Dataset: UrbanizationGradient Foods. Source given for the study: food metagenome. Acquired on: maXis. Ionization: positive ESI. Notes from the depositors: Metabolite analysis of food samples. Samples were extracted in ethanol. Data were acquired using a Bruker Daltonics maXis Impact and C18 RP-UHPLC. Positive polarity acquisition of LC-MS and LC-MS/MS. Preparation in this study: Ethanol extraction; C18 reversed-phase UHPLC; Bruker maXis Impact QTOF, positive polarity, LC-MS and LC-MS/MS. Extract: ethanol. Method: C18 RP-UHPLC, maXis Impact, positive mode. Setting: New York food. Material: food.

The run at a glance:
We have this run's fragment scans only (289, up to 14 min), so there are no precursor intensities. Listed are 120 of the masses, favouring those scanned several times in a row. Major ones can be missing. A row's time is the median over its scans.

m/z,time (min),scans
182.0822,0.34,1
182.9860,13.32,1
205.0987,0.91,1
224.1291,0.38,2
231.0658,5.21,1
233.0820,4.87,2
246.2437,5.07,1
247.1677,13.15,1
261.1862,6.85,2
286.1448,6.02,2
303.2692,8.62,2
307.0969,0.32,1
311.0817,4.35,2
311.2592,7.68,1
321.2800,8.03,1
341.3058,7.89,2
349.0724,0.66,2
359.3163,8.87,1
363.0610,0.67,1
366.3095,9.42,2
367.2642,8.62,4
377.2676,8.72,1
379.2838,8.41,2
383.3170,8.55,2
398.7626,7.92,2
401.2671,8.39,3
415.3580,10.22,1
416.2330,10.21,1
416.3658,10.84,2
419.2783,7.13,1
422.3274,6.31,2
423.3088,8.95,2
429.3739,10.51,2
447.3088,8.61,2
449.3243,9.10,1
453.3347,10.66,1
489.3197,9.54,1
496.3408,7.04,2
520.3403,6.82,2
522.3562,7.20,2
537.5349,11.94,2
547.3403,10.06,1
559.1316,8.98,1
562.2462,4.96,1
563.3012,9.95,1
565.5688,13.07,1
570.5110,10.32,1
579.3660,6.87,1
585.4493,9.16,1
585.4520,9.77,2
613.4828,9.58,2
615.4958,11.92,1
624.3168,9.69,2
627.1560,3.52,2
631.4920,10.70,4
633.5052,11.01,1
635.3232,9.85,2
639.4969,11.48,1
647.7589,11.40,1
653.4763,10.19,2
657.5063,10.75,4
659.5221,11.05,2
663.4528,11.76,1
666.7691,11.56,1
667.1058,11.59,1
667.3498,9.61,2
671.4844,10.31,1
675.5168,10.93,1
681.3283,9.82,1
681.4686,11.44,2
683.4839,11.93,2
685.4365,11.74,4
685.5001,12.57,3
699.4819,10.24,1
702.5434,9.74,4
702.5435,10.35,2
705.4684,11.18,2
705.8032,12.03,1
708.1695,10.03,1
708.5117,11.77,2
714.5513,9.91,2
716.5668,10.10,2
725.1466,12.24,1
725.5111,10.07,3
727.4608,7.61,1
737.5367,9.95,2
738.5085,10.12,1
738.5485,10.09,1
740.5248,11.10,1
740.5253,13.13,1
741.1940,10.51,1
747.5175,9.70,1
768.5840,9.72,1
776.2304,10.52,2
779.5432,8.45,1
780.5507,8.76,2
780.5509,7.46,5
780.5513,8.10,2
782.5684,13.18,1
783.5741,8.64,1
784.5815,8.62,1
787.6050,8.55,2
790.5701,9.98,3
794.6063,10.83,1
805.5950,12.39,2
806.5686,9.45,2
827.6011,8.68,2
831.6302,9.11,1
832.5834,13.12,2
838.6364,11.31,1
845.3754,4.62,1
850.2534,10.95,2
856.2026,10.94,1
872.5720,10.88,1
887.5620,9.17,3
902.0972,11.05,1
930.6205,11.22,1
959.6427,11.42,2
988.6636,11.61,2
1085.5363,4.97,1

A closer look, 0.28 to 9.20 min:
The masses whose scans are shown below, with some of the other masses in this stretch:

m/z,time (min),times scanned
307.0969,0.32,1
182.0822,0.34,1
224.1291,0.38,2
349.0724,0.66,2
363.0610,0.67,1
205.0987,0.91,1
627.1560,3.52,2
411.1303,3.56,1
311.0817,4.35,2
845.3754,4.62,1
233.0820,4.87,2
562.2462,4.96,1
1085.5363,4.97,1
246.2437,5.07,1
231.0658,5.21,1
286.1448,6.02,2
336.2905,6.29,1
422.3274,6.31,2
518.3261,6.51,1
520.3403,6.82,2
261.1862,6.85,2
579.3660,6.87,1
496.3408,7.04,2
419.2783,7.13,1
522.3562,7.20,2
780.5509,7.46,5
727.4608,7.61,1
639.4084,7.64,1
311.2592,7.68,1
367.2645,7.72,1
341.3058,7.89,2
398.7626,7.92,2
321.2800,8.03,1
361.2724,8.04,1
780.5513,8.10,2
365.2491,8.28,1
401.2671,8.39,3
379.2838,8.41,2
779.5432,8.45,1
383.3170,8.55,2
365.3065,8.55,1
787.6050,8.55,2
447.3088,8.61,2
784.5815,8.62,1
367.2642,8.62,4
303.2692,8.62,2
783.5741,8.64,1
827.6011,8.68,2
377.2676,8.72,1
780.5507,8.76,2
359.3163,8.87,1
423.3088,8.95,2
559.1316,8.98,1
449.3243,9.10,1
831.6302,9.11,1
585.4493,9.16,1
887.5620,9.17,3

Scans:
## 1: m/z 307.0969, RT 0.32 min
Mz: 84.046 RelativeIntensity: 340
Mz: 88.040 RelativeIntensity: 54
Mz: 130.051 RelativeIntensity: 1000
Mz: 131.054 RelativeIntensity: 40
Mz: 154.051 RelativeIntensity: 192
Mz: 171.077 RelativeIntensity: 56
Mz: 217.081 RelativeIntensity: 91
Fragment formulas: 171.077 C7H11N2O3+, 154.051 C7H8NO3+, 130.051 C5H8NO3+, 88.040 C3H6NO2+, 84.046 C4H6NO+. Ion formula C11H19N2O6S+; adduct and structure open. Class: Carboxylic acids and derivatives.
Possible structures for C11H18N2O6S [M+H]+ (probability): Glutamyl-S-(C3H5)-Cysteine sulfoxide, CC=C[S+]([O-])CC(NC(=O)CCC(N)C(=O)O)C(=O)O: 26%; something else: 74%

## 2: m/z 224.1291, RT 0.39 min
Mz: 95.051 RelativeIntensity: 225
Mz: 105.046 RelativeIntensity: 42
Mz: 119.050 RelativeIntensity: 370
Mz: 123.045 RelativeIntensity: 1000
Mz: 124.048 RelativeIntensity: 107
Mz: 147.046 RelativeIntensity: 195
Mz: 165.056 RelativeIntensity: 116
Losses from the precursor: C3H9N to 165.056. [M]+ of C12H18NO3, probably tyrosine betaine, C[N+](C)(C)C(Cc1ccc(O)cc1)C(=O)O.
Possible structures for C12H18NO3 [M]+ (probability): tyrosine betaine, C[N+](C)(C)C(Cc1ccc(O)cc1)C(=O)O: 72%; something else: 28%

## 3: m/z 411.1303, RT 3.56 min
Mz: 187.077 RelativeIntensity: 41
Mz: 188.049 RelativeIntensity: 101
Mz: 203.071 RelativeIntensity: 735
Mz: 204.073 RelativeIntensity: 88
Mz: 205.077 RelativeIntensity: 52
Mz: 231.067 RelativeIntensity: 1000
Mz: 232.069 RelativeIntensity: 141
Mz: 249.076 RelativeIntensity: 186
Ion C19H23O10+, likely [M+H]+ of C19H22O10; structure open.

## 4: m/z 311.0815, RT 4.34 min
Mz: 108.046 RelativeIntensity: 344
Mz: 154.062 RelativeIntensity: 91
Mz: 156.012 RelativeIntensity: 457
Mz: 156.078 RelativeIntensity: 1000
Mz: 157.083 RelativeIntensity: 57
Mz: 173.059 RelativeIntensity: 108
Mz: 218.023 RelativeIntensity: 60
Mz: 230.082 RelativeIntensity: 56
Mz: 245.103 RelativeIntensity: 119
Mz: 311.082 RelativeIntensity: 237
[M+H]+ of C12H14N4O4S, probably Sulfadimethoxine, COc1cc(NS(=O)(=O)c2ccc(N)cc2)nc(OC)n1.
Possible structures for C12H14N4O4S [M+H]+ (probability): Sulfadimethoxine, COc1cc(NS(=O)(=O)c2ccc(N)cc2)nc(OC)n1: 79%; sulphamoprine, COc1cc(OC)nc(NS(=O)(=O)c2ccc(N)cc2)n1: 9%; Sulfadoxine, COc1ncnc(NS(=O)(=O)c2ccc(N)cc2)c1OC: 5%; something else: 7%

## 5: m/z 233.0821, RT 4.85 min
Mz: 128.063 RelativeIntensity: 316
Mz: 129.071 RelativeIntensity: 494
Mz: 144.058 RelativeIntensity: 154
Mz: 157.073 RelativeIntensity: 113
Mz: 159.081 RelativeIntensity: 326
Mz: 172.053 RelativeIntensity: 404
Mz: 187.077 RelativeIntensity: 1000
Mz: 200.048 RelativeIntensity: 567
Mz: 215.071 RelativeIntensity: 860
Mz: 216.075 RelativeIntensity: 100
Ion formula C13H13O4+; adduct and structure open.

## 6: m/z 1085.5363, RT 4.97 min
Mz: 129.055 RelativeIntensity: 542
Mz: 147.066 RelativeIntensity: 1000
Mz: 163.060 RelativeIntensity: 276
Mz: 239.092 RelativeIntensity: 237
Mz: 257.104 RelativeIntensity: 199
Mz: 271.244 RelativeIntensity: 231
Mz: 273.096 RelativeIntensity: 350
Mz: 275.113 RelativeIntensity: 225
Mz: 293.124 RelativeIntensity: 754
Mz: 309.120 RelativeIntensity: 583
Assigned ions: 293.124 C12H21O8+, 147.066 C6H11O4+. [M+H]+, C50H84O25, C=CC(C)(CCC=C(C)CCC=C(C)CCC=C(C)COC1OC(C)C(O)C(OC2OC(COC3OC(C)C(O)C(O)C3O)C(O)C(O)C2O)C1O)OC1OC(CO)C(O)C(O)C1OC1OC(CO)C(O)C(O)C1O, Capsianoside ii [level 2] Isomers are not excluded.

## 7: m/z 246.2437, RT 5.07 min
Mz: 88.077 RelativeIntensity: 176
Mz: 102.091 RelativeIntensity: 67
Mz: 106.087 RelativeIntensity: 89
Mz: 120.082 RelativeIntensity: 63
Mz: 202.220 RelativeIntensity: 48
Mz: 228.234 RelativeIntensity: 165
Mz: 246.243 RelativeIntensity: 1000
Ion formula C14H32NO2+; adduct and structure open.

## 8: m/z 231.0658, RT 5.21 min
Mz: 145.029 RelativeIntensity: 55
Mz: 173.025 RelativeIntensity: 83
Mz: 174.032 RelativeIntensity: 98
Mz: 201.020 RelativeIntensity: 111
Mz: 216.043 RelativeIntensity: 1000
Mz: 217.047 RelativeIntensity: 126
Ion C13H11O4+, likely [M+H]+ of C13H10O4; structure open.
Possible structures for C13H10O4 [M+H]+ (probability): 1-(4-methoxyfuro[2,3-f][1]benzofuran-8-yl)ethanone, COc1c2ccoc2c(C(C)=O)c2ccoc12: 9%; Coriandrin, COc1c2ccoc2cc2cc(C)oc(=O)c12: 8%; Visnagin, COc1c2ccoc2cc2oc(C)cc(=O)c12: 5%; something else: 78%

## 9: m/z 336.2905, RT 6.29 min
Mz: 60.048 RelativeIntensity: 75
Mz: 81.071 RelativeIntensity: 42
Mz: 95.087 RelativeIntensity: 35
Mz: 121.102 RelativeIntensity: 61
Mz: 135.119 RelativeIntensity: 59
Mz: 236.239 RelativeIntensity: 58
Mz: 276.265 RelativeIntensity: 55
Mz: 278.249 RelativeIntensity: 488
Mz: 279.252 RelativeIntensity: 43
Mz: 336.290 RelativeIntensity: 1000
Ion formula C21H38NO2+; adduct and structure open.

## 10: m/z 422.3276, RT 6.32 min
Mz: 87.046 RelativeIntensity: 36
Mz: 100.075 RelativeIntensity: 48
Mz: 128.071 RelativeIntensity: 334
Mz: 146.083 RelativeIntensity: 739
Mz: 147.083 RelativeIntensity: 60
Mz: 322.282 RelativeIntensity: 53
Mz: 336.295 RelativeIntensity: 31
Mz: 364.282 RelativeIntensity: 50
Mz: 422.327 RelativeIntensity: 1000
Best ion formula, uncertain: C25H44NO4+.

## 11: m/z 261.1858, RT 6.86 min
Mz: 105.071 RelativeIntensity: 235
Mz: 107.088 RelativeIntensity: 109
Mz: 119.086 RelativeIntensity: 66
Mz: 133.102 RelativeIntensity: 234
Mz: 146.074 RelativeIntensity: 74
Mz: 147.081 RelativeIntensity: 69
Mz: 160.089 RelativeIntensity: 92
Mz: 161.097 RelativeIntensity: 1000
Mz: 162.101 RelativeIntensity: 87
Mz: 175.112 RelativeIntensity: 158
Assigned product ions: 175.112 C12H15O+, 161.097 C11H13O+, 133.102 C10H13+, 105.071 C8H9+. Ion formula C17H25O2+; adduct and structure open.

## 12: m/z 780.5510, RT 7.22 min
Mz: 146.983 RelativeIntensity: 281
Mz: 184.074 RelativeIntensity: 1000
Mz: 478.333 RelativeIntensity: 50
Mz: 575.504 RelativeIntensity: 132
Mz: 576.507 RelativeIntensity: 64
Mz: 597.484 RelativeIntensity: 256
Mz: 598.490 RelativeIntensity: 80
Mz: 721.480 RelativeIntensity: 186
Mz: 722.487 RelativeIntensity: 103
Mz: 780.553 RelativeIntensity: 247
Losses from the precursor: C3H9N to 721.480. Fragments: 721.480 C39H71NaO8P+, 146.983 C2H5NaO4P+. Best ion formula, uncertain: C42H80NNaO8P+.

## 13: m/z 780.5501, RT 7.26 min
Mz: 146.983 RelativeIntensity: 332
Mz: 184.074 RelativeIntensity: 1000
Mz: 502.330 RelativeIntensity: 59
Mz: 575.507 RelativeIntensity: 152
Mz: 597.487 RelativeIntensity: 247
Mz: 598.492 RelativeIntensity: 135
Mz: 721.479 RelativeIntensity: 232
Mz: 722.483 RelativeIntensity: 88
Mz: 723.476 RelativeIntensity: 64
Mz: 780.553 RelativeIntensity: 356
Losses from the precursor: C3H9N to 721.479. Best ion formula, uncertain: C42H80NNaO8P+. Class: Glycerophospholipids.

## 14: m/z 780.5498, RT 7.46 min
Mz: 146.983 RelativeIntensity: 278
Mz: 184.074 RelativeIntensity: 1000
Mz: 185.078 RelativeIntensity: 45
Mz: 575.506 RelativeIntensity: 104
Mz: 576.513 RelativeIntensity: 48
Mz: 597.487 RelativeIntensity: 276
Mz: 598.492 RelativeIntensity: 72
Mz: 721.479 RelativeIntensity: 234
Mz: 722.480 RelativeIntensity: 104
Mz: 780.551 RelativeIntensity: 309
Losses from the precursor: C3H9N to 721.479. Best ion formula, uncertain: C42H80NNaO8P+. Class: Glycerophospholipids.

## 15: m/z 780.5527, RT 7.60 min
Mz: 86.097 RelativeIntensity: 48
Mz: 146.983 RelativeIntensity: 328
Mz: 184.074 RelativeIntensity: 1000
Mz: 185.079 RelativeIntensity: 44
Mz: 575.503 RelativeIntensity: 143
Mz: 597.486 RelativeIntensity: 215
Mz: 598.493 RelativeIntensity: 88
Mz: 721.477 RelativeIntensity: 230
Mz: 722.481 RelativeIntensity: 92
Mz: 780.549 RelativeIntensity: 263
Fragment formulas: 721.477 C39H71NaO8P+, 598.493 C33H70NNaO4P+, 146.983 C2H5NaO4P+, 86.097 C5H12N+. Best ion formula, uncertain: C42H80NNaO8P+. Class: Glycerophospholipids.

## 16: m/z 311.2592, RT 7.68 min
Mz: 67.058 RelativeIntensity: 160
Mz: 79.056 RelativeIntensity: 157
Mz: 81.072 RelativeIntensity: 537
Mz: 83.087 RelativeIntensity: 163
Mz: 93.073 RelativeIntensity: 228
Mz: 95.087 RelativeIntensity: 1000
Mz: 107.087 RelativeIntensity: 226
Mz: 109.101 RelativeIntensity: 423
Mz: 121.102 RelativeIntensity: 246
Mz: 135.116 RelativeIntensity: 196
Fragments: 121.102 C9H13+, 109.101 C8H13+, 107.087 C8H11+, 95.087 C7H11+, 83.087 C6H11+, 81.072 C6H9+. Ion formula C19H35O3+; adduct and structure open. Class: Fatty Acyls.

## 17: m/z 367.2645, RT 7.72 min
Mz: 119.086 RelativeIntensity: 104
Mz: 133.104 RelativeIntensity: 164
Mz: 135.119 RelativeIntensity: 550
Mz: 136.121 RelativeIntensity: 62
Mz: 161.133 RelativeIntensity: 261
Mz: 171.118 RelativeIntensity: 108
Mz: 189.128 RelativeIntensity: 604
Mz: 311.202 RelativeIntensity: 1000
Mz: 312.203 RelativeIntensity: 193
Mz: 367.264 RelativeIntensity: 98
Assigned product ions: 311.202 C21H27O2+, 189.128 C13H17O+, 135.119 C10H15+. Ion formula C25H35O2+; adduct and structure open.

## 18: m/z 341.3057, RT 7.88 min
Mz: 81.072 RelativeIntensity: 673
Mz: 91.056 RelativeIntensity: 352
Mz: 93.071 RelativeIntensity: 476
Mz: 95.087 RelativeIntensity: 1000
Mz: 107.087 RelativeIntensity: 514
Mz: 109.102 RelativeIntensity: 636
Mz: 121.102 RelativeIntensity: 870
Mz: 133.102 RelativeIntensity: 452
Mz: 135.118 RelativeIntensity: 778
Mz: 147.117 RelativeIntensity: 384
Ion formula C21H41O3+; adduct and structure open.

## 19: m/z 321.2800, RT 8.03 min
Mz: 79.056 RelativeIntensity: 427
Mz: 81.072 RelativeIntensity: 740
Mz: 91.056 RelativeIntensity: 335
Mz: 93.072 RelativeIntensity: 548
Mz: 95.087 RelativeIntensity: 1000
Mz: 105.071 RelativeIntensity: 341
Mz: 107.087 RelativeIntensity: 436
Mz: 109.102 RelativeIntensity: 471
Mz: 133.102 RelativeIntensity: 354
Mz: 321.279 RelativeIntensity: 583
Ion formula C21H37O2+; adduct and structure open.
Possible structures for C21H38O3 [M+H-H2O]+ (probability): 1,2-dihydroxyhenicosa-12,15-dien-4-one, CCCCCC=CCC=CCCCCCCCC(=O)CC(O)CO: 10%; something else: 90%

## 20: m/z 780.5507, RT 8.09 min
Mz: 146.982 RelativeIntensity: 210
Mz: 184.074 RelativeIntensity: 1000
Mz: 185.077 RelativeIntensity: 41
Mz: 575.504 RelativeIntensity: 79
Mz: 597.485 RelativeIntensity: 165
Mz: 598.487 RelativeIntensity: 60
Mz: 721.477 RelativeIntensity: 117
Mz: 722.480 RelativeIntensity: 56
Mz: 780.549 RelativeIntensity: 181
Losses from the precursor: C3H9N to 721.477. Peaks explained: 721.477 C39H71NaO8P+, 146.982 C2H5NaO4P+. Best ion formula, uncertain: C42H80NNaO8P+.

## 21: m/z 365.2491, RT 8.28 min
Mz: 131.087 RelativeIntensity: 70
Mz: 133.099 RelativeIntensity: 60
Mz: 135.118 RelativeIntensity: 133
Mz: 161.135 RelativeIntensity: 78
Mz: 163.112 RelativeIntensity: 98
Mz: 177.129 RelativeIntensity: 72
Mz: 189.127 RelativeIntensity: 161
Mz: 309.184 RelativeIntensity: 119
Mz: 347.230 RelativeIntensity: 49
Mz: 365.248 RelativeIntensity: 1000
Best ion formula, uncertain: C25H33O2+. This scan alone may not settle the call.
Possible structures for C25H32O2 [M+H]+ (probability): 4,4,4',4',6,6',7,7'-octamethyl-2,2'-spirobi[3H-chromene], Cc1cc2c(cc1C)C(C)(C)CC1(CC(C)(C)c3cc(C)c(C)cc3O1)O2: 8%; 4,4,4',4',7,7',8,8'-octamethyl-2,2'-spirobi[3H-chromene], Cc1ccc2c(c1C)OC1(CC2(C)C)CC(C)(C)c2ccc(C)c(C)c2O1: 5%; 4,4,4',4',6',7,7',8-octamethyl-2,2'-spirobi[3H-chromene], Cc1cc2c(cc1C)C(C)(C)CC1(CC(C)(C)c3ccc(C)c(C)c3O1)O2: 5%; 4,4,4',4',5',6,7,8'-octamethyl-2,2'-spirobi[3H-chromene], Cc1cc2c(cc1C)C(C)(C)CC1(CC(C)(C)c3c(C)ccc(C)c3O1)O2: 5%; something else: 77%

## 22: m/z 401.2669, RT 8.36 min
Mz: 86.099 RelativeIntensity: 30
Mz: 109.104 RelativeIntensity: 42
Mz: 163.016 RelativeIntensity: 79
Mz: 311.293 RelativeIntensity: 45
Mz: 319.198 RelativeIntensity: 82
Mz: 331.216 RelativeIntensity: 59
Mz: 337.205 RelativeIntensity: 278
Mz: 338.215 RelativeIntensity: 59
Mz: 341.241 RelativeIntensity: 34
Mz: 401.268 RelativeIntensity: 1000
Best ion formula, uncertain: C23H38NaO4+. This ion alone may not settle the call.

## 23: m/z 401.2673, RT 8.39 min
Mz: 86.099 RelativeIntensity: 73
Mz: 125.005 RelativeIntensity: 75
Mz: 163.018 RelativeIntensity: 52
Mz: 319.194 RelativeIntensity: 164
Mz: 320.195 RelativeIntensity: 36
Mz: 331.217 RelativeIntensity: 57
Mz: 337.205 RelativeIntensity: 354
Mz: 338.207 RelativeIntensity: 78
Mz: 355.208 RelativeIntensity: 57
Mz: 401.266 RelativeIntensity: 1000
Best ion formula, uncertain: C23H38NaO4+. This ion alone may not settle the call.

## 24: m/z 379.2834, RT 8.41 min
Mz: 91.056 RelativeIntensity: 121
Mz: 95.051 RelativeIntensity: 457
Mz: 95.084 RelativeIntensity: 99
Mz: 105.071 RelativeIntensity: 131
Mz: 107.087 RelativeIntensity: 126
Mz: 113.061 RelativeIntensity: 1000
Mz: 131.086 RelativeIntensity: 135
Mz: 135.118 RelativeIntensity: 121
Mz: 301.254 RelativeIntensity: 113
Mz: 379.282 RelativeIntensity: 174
Ion C23H39O4+, likely [M+H]+ of C23H38O4; structure open.
Possible structures for C23H38O4 [M+H]+ (probability): Persenone A, CCCCCC=CCC=CCCCCCC=CC(=O)CC(O)COC(C)=O: 49%; something else: 51%

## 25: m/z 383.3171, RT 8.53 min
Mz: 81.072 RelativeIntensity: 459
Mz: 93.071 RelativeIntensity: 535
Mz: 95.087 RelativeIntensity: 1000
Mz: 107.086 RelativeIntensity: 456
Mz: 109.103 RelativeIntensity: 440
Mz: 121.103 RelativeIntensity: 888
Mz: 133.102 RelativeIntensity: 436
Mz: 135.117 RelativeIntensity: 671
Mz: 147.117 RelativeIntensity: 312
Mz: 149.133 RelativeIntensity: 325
Ion C23H43O4+, likely [M+H]+ of C23H42O4; structure open.

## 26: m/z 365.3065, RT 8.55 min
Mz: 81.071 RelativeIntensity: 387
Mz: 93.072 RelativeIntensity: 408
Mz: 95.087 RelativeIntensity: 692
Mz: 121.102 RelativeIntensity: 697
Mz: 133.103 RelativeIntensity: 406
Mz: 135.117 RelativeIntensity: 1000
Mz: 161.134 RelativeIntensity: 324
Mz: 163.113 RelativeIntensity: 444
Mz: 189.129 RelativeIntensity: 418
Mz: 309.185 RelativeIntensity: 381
Peaks explained: 163.113 C11H15O+, 135.117 C10H15+, 121.102 C9H13+, 95.087 C7H11+. Ion formula C23H41O3+; adduct and structure open.

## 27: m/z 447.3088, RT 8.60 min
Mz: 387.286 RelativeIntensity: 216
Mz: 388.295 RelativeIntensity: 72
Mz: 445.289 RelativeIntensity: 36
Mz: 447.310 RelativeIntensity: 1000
Ion formula C25H44NaO5+; adduct and structure open. This scan alone may not settle the call.

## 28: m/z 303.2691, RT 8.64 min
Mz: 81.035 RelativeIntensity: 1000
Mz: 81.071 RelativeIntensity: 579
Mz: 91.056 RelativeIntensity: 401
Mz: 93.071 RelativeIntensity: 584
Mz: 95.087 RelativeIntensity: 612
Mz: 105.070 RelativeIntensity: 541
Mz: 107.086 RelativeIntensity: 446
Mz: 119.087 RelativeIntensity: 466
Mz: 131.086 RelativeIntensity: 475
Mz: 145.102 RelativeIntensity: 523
Ion formula C21H35O+; adduct and structure open.

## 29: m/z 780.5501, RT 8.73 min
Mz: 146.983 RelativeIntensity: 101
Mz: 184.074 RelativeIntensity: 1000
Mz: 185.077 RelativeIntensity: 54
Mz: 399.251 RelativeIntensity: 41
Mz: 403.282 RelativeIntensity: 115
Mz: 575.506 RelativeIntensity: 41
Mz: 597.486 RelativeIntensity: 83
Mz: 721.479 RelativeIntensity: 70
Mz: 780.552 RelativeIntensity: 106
Best ion formula, uncertain: C42H80NNaO8P+. Class: Glycerophospholipids.

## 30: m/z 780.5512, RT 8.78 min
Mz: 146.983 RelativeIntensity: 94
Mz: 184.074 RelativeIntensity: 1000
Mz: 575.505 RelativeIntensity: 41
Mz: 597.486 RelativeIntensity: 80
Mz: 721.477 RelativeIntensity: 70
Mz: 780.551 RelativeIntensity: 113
Best ion formula, uncertain: C42H80NNaO8P+. Class: Glycerophospholipids.

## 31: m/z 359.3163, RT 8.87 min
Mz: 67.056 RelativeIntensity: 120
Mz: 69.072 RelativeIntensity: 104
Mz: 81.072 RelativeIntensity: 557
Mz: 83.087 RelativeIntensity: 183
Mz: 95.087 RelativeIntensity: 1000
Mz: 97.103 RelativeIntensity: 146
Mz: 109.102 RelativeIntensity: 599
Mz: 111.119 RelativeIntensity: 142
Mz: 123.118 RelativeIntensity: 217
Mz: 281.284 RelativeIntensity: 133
Ion C21H43O4+, likely [M+H]+ of C21H42O4; structure open. Class: Fatty Acyls.
Possible structures for C21H42O4 [M+H]+ (probability): CCCCCCCCCCCCCCCC(O)CC(O)COC(C)=O (in silico): 19%; methyl 3,8-dihydroxyicosanoate, CCCCCCCCCCCCC(O)CCCCC(O)CC(=O)OC: 3%; something else: 78%

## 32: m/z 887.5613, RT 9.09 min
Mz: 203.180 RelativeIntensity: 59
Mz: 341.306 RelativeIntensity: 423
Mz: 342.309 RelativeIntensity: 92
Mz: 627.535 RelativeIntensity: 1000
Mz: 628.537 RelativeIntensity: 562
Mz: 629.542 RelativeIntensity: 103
Ion C47H84O13P+, likely [M+H]+ of C47H83O13P; structure open. Class: Glycerophospholipids.

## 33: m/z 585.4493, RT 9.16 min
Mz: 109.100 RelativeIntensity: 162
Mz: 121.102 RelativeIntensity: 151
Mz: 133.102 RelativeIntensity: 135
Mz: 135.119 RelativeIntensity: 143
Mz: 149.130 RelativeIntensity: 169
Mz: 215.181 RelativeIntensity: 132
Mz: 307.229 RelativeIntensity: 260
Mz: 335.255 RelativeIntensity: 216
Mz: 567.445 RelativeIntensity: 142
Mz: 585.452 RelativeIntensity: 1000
Assigned product ions: 307.229 C19H31O3+, 135.119 C10H15+, 121.102 C9H13+. Best ion formula, uncertain: C37H61O5+.

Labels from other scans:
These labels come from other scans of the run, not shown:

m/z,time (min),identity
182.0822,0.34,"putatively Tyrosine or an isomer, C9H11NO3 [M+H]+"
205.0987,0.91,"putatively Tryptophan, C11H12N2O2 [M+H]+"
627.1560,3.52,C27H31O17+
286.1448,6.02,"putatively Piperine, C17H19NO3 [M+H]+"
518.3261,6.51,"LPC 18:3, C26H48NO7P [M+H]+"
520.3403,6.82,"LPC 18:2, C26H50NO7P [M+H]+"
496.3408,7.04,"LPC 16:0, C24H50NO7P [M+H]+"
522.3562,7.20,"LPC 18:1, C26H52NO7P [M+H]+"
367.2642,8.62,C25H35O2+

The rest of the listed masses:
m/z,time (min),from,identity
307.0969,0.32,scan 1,C11H19N2O6S+
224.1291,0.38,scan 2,"likely tyrosine betaine, C12H18NO3 [M]+"
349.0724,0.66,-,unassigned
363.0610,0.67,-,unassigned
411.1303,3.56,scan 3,probably C19H22O10 [M+H]+
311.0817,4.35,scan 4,"likely Sulfadimethoxine, C12H14N4O4S [M+H]+, often an added standard"
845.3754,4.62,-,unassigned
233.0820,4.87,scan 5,C13H13O4+
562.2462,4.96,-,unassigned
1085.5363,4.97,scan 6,"putatively Capsianoside ii or an isomer, C50H84O25 [M+H]+"
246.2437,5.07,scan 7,C14H32NO2+
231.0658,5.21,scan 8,probably C13H10O4 [M+H]+
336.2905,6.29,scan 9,C21H38NO2+
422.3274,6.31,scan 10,tentatively C25H44NO4+
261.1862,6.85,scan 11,C17H25O2+
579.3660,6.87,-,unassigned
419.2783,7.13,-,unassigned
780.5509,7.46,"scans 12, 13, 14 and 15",tentatively C42H80NNaO8P+
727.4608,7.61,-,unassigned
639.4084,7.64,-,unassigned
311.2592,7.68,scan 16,C19H35O3+
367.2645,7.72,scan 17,C25H35O2+
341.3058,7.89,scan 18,C21H41O3+
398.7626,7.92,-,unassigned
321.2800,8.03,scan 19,C21H37O2+
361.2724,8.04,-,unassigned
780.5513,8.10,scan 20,tentatively C42H80NNaO8P+
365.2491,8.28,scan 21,tentatively C25H33O2+
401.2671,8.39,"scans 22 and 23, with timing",probably [M+Na]+ of the molecule that gives 379.2838 (C23H38O4)
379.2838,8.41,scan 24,probably C23H38O4 [M+H]+
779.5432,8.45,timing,probably [2M+Na]+ of the molecule that gives 379.2838 (C23H38O4)
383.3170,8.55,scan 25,probably C23H42O4 [M+H]+
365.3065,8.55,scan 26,C23H41O3+
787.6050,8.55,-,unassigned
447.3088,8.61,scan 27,probably C25H44NaO5+
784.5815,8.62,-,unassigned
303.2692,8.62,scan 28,C21H35O+
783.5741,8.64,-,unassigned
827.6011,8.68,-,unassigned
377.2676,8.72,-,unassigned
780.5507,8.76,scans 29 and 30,tentatively C42H80NNaO8P+
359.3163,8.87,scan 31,probably C21H42O4 [M+H]+
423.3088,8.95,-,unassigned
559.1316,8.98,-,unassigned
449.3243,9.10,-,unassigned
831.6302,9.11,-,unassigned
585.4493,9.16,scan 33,tentatively C37H61O5+
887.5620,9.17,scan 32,probably C47H83O13P [M+H]+

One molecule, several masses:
- At 8.41 min, 3 masses probably come from one molecule, C23H38O4: 379.2838 [M+H]+, 401.2671 [M+Na]+ and 779.5432 [2M+Na]+.